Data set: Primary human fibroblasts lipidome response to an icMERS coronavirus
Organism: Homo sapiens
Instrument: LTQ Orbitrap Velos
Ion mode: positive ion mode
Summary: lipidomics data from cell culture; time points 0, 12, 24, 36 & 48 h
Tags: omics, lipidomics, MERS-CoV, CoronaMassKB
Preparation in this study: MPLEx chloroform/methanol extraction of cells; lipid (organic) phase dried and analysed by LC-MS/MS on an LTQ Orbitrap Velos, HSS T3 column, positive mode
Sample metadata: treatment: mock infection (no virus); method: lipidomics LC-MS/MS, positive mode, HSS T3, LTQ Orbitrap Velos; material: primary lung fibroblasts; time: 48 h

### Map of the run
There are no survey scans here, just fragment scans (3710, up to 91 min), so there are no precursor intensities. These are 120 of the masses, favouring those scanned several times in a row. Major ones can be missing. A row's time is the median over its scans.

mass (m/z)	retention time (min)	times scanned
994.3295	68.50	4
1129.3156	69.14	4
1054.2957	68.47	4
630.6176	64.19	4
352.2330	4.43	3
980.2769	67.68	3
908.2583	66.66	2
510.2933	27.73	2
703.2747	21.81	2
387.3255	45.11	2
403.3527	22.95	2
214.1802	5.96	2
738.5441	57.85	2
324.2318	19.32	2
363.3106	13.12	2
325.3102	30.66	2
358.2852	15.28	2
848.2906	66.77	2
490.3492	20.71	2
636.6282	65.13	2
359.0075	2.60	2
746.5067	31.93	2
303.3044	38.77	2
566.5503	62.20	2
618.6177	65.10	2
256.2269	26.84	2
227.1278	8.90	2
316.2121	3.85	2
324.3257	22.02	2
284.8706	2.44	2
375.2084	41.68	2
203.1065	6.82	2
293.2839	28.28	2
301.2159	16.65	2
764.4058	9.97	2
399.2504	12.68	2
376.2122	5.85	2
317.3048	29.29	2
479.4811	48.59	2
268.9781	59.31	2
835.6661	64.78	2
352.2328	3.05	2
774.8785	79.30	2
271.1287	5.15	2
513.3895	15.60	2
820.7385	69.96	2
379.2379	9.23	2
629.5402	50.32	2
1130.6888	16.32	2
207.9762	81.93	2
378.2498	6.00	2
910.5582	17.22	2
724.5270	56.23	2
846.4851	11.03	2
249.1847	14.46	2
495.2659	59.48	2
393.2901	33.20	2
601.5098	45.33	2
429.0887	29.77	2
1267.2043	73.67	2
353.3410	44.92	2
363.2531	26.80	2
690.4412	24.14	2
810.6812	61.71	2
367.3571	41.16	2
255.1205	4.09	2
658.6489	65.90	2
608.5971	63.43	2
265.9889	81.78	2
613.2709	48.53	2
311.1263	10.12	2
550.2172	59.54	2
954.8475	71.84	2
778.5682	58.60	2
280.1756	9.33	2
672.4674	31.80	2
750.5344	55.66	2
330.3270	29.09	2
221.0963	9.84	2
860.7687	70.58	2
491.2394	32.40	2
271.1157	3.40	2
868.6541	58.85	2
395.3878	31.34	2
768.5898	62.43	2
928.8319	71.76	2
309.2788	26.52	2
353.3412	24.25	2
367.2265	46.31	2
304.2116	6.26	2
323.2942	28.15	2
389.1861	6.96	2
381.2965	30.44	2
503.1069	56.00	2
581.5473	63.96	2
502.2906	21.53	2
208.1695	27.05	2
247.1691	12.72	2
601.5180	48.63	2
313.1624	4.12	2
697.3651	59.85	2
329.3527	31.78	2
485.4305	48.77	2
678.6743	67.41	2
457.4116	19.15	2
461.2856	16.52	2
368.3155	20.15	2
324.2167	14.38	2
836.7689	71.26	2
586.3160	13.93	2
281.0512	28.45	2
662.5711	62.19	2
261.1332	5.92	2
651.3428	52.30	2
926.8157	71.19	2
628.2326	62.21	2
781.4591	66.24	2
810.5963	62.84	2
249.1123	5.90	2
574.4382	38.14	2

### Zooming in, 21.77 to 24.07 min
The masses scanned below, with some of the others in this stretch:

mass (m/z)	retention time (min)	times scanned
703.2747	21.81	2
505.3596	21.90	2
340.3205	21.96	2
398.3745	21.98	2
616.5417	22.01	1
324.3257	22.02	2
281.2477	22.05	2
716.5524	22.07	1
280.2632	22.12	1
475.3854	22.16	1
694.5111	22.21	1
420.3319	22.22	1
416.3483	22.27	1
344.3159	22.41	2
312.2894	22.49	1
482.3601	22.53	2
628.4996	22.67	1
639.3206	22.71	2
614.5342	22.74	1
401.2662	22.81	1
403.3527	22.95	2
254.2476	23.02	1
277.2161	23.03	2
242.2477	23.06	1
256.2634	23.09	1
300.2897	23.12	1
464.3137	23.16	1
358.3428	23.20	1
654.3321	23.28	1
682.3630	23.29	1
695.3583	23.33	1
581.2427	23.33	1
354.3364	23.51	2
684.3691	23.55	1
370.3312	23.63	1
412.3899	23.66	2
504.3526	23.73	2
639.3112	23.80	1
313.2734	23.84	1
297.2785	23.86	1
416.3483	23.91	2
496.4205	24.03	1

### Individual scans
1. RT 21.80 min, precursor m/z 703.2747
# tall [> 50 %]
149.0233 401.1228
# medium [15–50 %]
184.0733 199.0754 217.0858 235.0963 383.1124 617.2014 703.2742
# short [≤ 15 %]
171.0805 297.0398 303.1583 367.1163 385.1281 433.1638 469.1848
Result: Candidate ion formulas, none certain: C39H43O12+, score 0.66. If right, neutral C39H42O12, [M+H]+. If C39H43O12+: assigned product ions: 617.2014 C34H33O11+, 469.1848 C26H29O8+, 433.1638 C26H25O6+, 401.1228 C21H21O8+, 385.1281 C21H21O7+, 383.1124 C21H19O7+, 235.0963 C13H15O4+, 217.0858 C13H13O3+, 199.0754 C13H11O2+, 149.0233 C8H5O3+.

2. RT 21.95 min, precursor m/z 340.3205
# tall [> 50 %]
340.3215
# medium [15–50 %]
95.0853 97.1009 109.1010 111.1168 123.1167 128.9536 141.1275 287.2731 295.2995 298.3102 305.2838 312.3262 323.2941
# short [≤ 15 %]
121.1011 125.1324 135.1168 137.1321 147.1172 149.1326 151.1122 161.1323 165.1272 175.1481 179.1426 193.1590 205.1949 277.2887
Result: Ion formula C21H42NO2+; adduct and structure open.
Annotated peaks: 95.0853 C7H11+; 97.1009 C7H13+; 109.1010 C8H13+; 111.1168 C8H15+; 121.1011 C9H13+; 123.1167 C9H15+; 125.1324 C9H17+; 135.1168 C10H15+; 137.1321 C10H17+; 141.1275 C9H17O+ (C12H25NO lost); 147.1172 C11H15+; 149.1326 C11H17+; 151.1122 C10H15O+; 161.1323 C12H17+; 165.1272 C11H17O+; 175.1481 C13H19+; 179.1426 C12H19O+; 277.2887 C20H37+ (CH5NO2 lost); 287.2731 C21H35+ (2 H2O + NH3 lost); 295.2995 C20H39O+ (CH3NO lost); 298.3102 C19H40NO+ (C2H2O lost); 305.2838 C21H37O+ (H2O + NH3 lost); 312.3262 C20H42NO+ (CO lost); 323.2941 C21H39O2+ (NH3 lost); 340.3215 C21H42NO2+ (precursor)

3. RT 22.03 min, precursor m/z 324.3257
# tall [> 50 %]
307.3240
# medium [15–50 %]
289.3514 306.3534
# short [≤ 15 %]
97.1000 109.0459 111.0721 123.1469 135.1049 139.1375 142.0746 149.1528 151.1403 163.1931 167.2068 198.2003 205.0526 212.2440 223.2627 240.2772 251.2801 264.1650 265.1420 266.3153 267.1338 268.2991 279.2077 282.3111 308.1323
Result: Ion formula probably C21H42NO+.
Annotated peaks: 268.2991 C18H38N+ (C3H4O lost)

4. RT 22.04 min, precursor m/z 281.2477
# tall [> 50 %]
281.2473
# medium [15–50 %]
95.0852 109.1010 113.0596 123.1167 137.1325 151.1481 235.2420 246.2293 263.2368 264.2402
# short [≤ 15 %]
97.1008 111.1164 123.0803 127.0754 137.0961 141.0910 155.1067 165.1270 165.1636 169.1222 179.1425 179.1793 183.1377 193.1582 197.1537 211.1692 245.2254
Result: Ion formula C18H33O2+; adduct and structure open.
Annotated peaks: 95.0852 C7H11+ (C11H22O2 lost); 97.1008 C7H13+ (C11H20O2 lost); 109.1010 C8H13+ (C10H20O2 lost); 111.1164 C8H15+ (C10H18O2 lost); 113.0596 C6H9O2+ (C12H24 lost); 123.0803 C8H11O+ (C10H22O lost); 123.1167 C9H15+ (C9H18O2 lost); 127.0754 C7H11O2+ (C11H22 lost); 137.0961 C9H13O+ (C9H20O lost); 137.1325 C10H17+ (C8H16O2 lost); 141.0910 C8H13O2+ (C10H20 lost); 151.1481 C11H19+ (C7H14O2 lost); 155.1067 C9H15O2+ (C9H18 lost); 165.1270 C11H17O+ (C7H16O lost); 165.1636 C12H21+ (C6H12O2 lost); 169.1222 C10H17O2+ (C8H16 lost); 179.1425 C12H19O+ (C6H14O lost); 179.1793 C13H23+ (C5H10O2 lost); 183.1377 C11H19O2+ (C7H14 lost); 193.1582 C13H21O+ (C5H12O lost); 197.1537 C12H21O2+ (C6H12 lost); 211.1692 C13H23O2+ (C5H10 lost); 235.2420 C17H31+ (CH2O2 lost); 245.2254 C18H29+ (2 H2O lost); 263.2368 C18H31O+ (H2O lost); 281.2473 C18H33O2+ (precursor)

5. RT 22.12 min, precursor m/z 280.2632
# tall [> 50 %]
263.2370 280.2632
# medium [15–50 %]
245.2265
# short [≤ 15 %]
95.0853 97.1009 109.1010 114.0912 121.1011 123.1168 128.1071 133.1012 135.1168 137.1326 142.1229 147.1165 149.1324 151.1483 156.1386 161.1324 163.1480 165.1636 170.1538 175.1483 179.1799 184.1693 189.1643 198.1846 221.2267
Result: Ion formula C18H34NO+; adduct and structure open.
Annotated peaks: 95.0853 C7H11+ (C11H23NO lost); 97.1009 C7H13+ (C11H21NO lost); 109.1010 C8H13+ (C10H21NO lost); 114.0912 C6H12NO+ (C12H22 lost); 121.1011 C9H13+ (C9H21NO lost); 123.1168 C9H15+ (C9H19NO lost); 128.1071 C7H14NO+ (C11H20 lost); 135.1168 C10H15+ (C8H19NO lost); 137.1326 C10H17+ (C8H17NO lost); 142.1229 C8H16NO+ (C10H18 lost); 149.1324 C11H17+ (C7H17NO lost); 151.1483 C11H19+ (C7H15NO lost); 156.1386 C9H18NO+ (C9H16 lost); 163.1480 C12H19+ (C6H15NO lost); 165.1636 C12H21+ (C6H13NO lost); 170.1538 C10H20NO+ (C8H14 lost); 179.1799 C13H23+ (C5H11NO lost); 184.1693 C11H22NO+ (C7H12 lost); 245.2265 C18H29+ (H2O + NH3 lost); 263.2370 C18H31O+ (NH3 lost); 280.2632 C18H34NO+ (precursor)

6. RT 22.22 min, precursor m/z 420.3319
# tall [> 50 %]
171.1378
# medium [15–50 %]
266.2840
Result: Ion formula probably C22H46NO6+.
Annotated peaks: 171.1378 C10H19O2+; 266.2840 C18H36N+ (C4H10O6 lost)
Ranked candidates for C22H42O6 [M+NH4]+: Triethylene glycol bis(2-ethylhexanoate), CCCCC(CC)C(=O)OCCOCCOCCOC(=O)C(CC)CCCC (0.26); other (0.74)

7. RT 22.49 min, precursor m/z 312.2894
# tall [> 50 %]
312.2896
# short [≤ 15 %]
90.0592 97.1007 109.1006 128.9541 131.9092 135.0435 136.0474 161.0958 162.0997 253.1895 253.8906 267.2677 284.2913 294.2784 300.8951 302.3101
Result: Ion formula C19H38NO2+; adduct and structure open.

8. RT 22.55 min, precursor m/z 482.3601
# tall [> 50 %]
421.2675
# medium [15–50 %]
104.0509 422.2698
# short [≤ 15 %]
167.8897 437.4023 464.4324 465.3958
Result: Ion formula C24H53NO6P+; adduct and structure open. A better scan would help confirm this. Some main peaks are unassigned, so the spectrum may be mixed.

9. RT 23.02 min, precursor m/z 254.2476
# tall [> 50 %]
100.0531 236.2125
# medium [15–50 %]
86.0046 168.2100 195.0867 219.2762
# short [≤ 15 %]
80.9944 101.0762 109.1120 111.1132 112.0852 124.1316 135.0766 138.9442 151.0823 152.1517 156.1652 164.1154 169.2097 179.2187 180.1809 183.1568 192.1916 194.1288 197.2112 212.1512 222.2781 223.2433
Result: Ion formula probably C16H32NO+. Some main peaks are unassigned, so the spectrum may be mixed.

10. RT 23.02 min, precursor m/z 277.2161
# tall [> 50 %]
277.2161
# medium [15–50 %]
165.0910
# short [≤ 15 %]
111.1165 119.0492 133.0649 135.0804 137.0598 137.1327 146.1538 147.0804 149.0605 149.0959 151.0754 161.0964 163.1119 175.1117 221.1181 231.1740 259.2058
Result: Ion formula C18H29O2+; adduct and structure open.
Annotated peaks: 111.1165 C8H15+ (C10H14O2 lost); 119.0492 C8H7O+ (C10H22O lost); 135.0804 C9H11O+ (C9H18O lost); 137.0598 C8H9O2+ (C10H20 lost); 137.1327 C10H17+ (C8H12O2 lost); 147.0804 C10H11O+ (C8H18O lost); 149.0959 C10H13O+ (C8H16O lost); 151.0754 C9H11O2+ (C9H18 lost); 161.0964 C11H13O+ (C7H16O lost); 163.1119 C11H15O+ (C7H14O lost); 165.0910 C10H13O2+ (C8H16 lost); 175.1117 C12H15O+ (C6H14O lost); 277.2161 C18H29O2+ (precursor)

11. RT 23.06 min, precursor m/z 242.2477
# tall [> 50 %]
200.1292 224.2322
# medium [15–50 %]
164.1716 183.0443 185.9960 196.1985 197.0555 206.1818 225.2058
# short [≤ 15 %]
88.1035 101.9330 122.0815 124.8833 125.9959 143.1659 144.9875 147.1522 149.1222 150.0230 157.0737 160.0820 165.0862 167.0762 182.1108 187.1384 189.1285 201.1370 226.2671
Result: Ion formula probably C15H32NO+. Some main peaks are unassigned, so the spectrum may be mixed.

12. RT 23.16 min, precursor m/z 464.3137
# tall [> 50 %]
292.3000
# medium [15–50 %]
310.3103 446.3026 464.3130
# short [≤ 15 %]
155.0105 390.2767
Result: Lipid LPE O-18:2 (C23H46NO6P, [M+H]+); chains and positions are not fixed.
Annotated peaks: 155.0105 C3H8O5P+; 292.3000 C20H38N+ (C3H9O6P lost); 310.3103 C20H40NO+ (C3H7O5P lost); 390.2767 C20H41NO4P+ (C3H6O2 lost); 446.3026 C23H45NO5P+ (H2O lost); 464.3130 C23H47NO6P+ (precursor)

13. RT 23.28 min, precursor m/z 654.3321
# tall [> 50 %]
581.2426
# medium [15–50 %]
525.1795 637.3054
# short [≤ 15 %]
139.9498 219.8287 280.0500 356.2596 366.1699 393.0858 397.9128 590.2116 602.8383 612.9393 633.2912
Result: Ion formula probably C33H54NO8P2+.
Annotated peaks: 280.0500 C9H16NO5P2+; 366.1699 C22H24NO4+; 393.0858 C15H23O8P2+; 525.1795 C25H35O8P2+ (C8H19N lost); 581.2426 C29H43O8P2+ (C4H11N lost); 637.3054 C33H51O8P2+ (NH3 lost)
Ranked candidates for C33H50O8P2 [M+NH4]+: CC(C)(C)c1ccc(OP2(=O)OCC3(CO2)COP(=O)(Oc2ccc(C(C)(C)C)cc2C(C)(C)C)OC3)c(C(C)(C)C)c1 (0.17); other (0.83)

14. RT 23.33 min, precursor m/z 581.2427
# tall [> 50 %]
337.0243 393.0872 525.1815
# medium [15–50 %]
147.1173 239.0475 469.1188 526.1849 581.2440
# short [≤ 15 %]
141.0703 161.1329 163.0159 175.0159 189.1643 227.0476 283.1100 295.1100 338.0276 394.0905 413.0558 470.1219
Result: Neutral losses: C4H8 to 525.1815. Fragments with one fitting formula: 147.1173 C11H15+.

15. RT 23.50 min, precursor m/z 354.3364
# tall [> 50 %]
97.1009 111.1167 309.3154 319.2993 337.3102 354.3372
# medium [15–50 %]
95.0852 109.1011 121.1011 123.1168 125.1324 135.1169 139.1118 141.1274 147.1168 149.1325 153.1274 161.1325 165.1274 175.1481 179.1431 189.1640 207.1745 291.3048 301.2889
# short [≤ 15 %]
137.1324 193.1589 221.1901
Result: Ion formula C22H44NO2+; adduct and structure open.
Annotated peaks: 95.0852 C7H11+; 97.1009 C7H13+; 109.1011 C8H13+; 111.1167 C8H15+; 121.1011 C9H13+; 123.1168 C9H15+; 125.1324 C9H17+; 135.1169 C10H15+; 137.1324 C10H17+; 139.1118 C9H15O+; 141.1274 C9H17O+; 147.1168 C11H15+; 149.1325 C11H17+; 153.1274 C10H17O+; 161.1325 C12H17+; 165.1274 C11H17O+; 175.1481 C13H19+; 179.1431 C12H19O+; 189.1640 C14H21+; 193.1589 C13H21O+; 291.3048 C21H39+ (CH5NO2 lost); 301.2889 C22H37+ (2 H2O + NH3 lost); 309.3154 C21H41O+ (CH3NO lost); 319.2993 C22H39O+ (H2O + NH3 lost); 337.3102 C22H41O2+ (NH3 lost); 354.3372 C22H44NO2+ (precursor)

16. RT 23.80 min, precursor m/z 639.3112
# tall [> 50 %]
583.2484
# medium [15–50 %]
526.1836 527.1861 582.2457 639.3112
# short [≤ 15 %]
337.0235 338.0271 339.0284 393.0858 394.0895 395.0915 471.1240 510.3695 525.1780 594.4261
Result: Candidate ion formulas, none certain: C31H47N2O12+, score 0.11. Neutral losses: C4H8 to 583.2484.

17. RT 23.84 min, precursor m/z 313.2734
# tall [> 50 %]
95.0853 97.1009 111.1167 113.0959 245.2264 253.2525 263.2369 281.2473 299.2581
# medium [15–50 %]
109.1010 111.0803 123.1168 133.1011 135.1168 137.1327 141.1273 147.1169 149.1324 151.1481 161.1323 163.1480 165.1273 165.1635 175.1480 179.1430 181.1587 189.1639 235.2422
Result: Ion formula C19H37O3+; adduct and structure open.
Annotated peaks: 95.0853 C7H11+; 97.1009 C7H13+; 109.1010 C8H13+; 111.0803 C7H11O+; 111.1167 C8H15+; 113.0959 C7H13O+; 123.1168 C9H15+ (C10H22O3 lost); 133.1011 C10H13+; 135.1168 C10H15+; 137.1327 C10H17+ (C9H20O3 lost); 141.1273 C9H17O+ (C10H20O2 lost); 147.1169 C11H15+; 149.1324 C11H17+; 151.1481 C11H19+ (C8H18O3 lost); 161.1323 C12H17+; 163.1480 C12H19+; 165.1273 C11H17O+; 165.1635 C12H21+ (C7H16O3 lost); 181.1587 C12H21O+ (C7H16O2 lost); 235.2422 C17H31+ (C2H6O3 lost); 245.2264 C18H29+; 253.2525 C17H33O+ (C2H4O2 lost); 263.2369 C18H31O+; 281.2473 C18H33O2+ (CH4O lost); 299.2581 C18H35O3+ (CH2 lost)

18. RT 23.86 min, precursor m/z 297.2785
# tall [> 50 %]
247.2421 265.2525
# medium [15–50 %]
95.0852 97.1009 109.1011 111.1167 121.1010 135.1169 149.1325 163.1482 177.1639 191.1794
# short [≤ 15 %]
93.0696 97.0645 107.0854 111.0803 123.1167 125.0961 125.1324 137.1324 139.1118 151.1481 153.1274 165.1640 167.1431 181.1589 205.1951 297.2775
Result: Ion formula C19H37O2+; adduct and structure open. Class: Fatty Acyls.
Annotated peaks: 93.0696 C7H9+; 95.0852 C7H11+; 97.0645 C6H9O+; 97.1009 C7H13+; 107.0854 C8H11+; 109.1011 C8H13+ (C11H24O2 lost); 111.0803 C7H11O+ (C12H26O lost); 111.1167 C8H15+ (C11H22O2 lost); 121.1010 C9H13+; 123.1167 C9H15+ (C10H22O2 lost); 125.0961 C8H13O+ (C11H24O lost); 125.1324 C9H17+ (C10H20O2 lost); 135.1169 C10H15+; 137.1324 C10H17+ (C9H20O2 lost); 139.1118 C9H15O+ (C10H22O lost); 149.1325 C11H17+; 151.1481 C11H19+ (C8H18O2 lost); 153.1274 C10H17O+ (C9H20O lost); 163.1482 C12H19+; 165.1640 C12H21+ (C7H16O2 lost); 167.1431 C11H19O+ (C8H18O lost); 181.1589 C12H21O+ (C7H16O lost); 247.2421 C18H31+; 265.2525 C18H33O+ (CH4O lost); 297.2775 C19H37O2+ (precursor)

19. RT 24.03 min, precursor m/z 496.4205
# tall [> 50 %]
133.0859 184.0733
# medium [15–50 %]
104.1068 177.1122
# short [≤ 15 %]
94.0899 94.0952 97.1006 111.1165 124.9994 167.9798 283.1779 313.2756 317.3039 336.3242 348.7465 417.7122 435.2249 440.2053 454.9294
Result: Fragments with one fitting formula: 133.0859 C6H13O3+, 104.1068 C5H14NO+, 97.1006 C7H13+. Possible markers: 133.0859 (polyethylene glycol unit), 104.1068 (choline).

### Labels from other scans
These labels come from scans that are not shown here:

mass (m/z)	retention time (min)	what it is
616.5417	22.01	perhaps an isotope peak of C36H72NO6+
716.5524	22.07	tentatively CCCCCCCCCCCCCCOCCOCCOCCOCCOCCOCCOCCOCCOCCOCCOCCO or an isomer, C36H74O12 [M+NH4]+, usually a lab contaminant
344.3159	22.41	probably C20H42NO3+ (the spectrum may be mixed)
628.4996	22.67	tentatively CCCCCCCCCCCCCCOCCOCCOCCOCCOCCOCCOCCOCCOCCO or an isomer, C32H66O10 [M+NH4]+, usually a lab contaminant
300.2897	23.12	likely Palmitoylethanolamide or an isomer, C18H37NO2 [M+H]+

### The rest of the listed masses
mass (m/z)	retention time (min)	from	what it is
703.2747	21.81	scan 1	unlabelled
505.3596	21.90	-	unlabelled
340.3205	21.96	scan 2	C21H42NO2+
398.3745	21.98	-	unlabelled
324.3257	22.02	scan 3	tentatively C21H42NO+
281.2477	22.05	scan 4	C18H33O2+
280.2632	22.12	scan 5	C18H34NO+
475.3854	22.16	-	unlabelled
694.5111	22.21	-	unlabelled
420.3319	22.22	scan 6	tentatively C22H46NO6+
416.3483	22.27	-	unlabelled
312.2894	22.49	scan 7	probably C19H38NO2+
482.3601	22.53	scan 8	probably C24H53NO6P+ (the spectrum may be mixed)
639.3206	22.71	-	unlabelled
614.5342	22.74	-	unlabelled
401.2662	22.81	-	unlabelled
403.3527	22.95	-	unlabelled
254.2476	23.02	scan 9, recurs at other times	tentatively C16H32NO+ (the spectrum may be mixed) (perhaps background, or a peak's tail)
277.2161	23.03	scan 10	C18H29O2+
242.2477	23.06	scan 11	tentatively C15H32NO+ (the spectrum may be mixed)
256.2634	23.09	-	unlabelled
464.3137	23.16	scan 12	LPE O-18:2, C23H46NO6P [M+H]+
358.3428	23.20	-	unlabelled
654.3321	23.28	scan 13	tentatively C33H54NO8P2+
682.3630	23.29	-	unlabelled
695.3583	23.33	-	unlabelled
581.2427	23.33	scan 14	unlabelled
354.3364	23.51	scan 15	C22H44NO2+
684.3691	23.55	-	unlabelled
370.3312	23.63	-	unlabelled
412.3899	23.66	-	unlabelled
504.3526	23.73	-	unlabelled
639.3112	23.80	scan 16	unlabelled
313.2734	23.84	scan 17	C19H37O3+
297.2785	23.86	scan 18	C19H37O2+
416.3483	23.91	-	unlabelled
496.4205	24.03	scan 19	unlabelled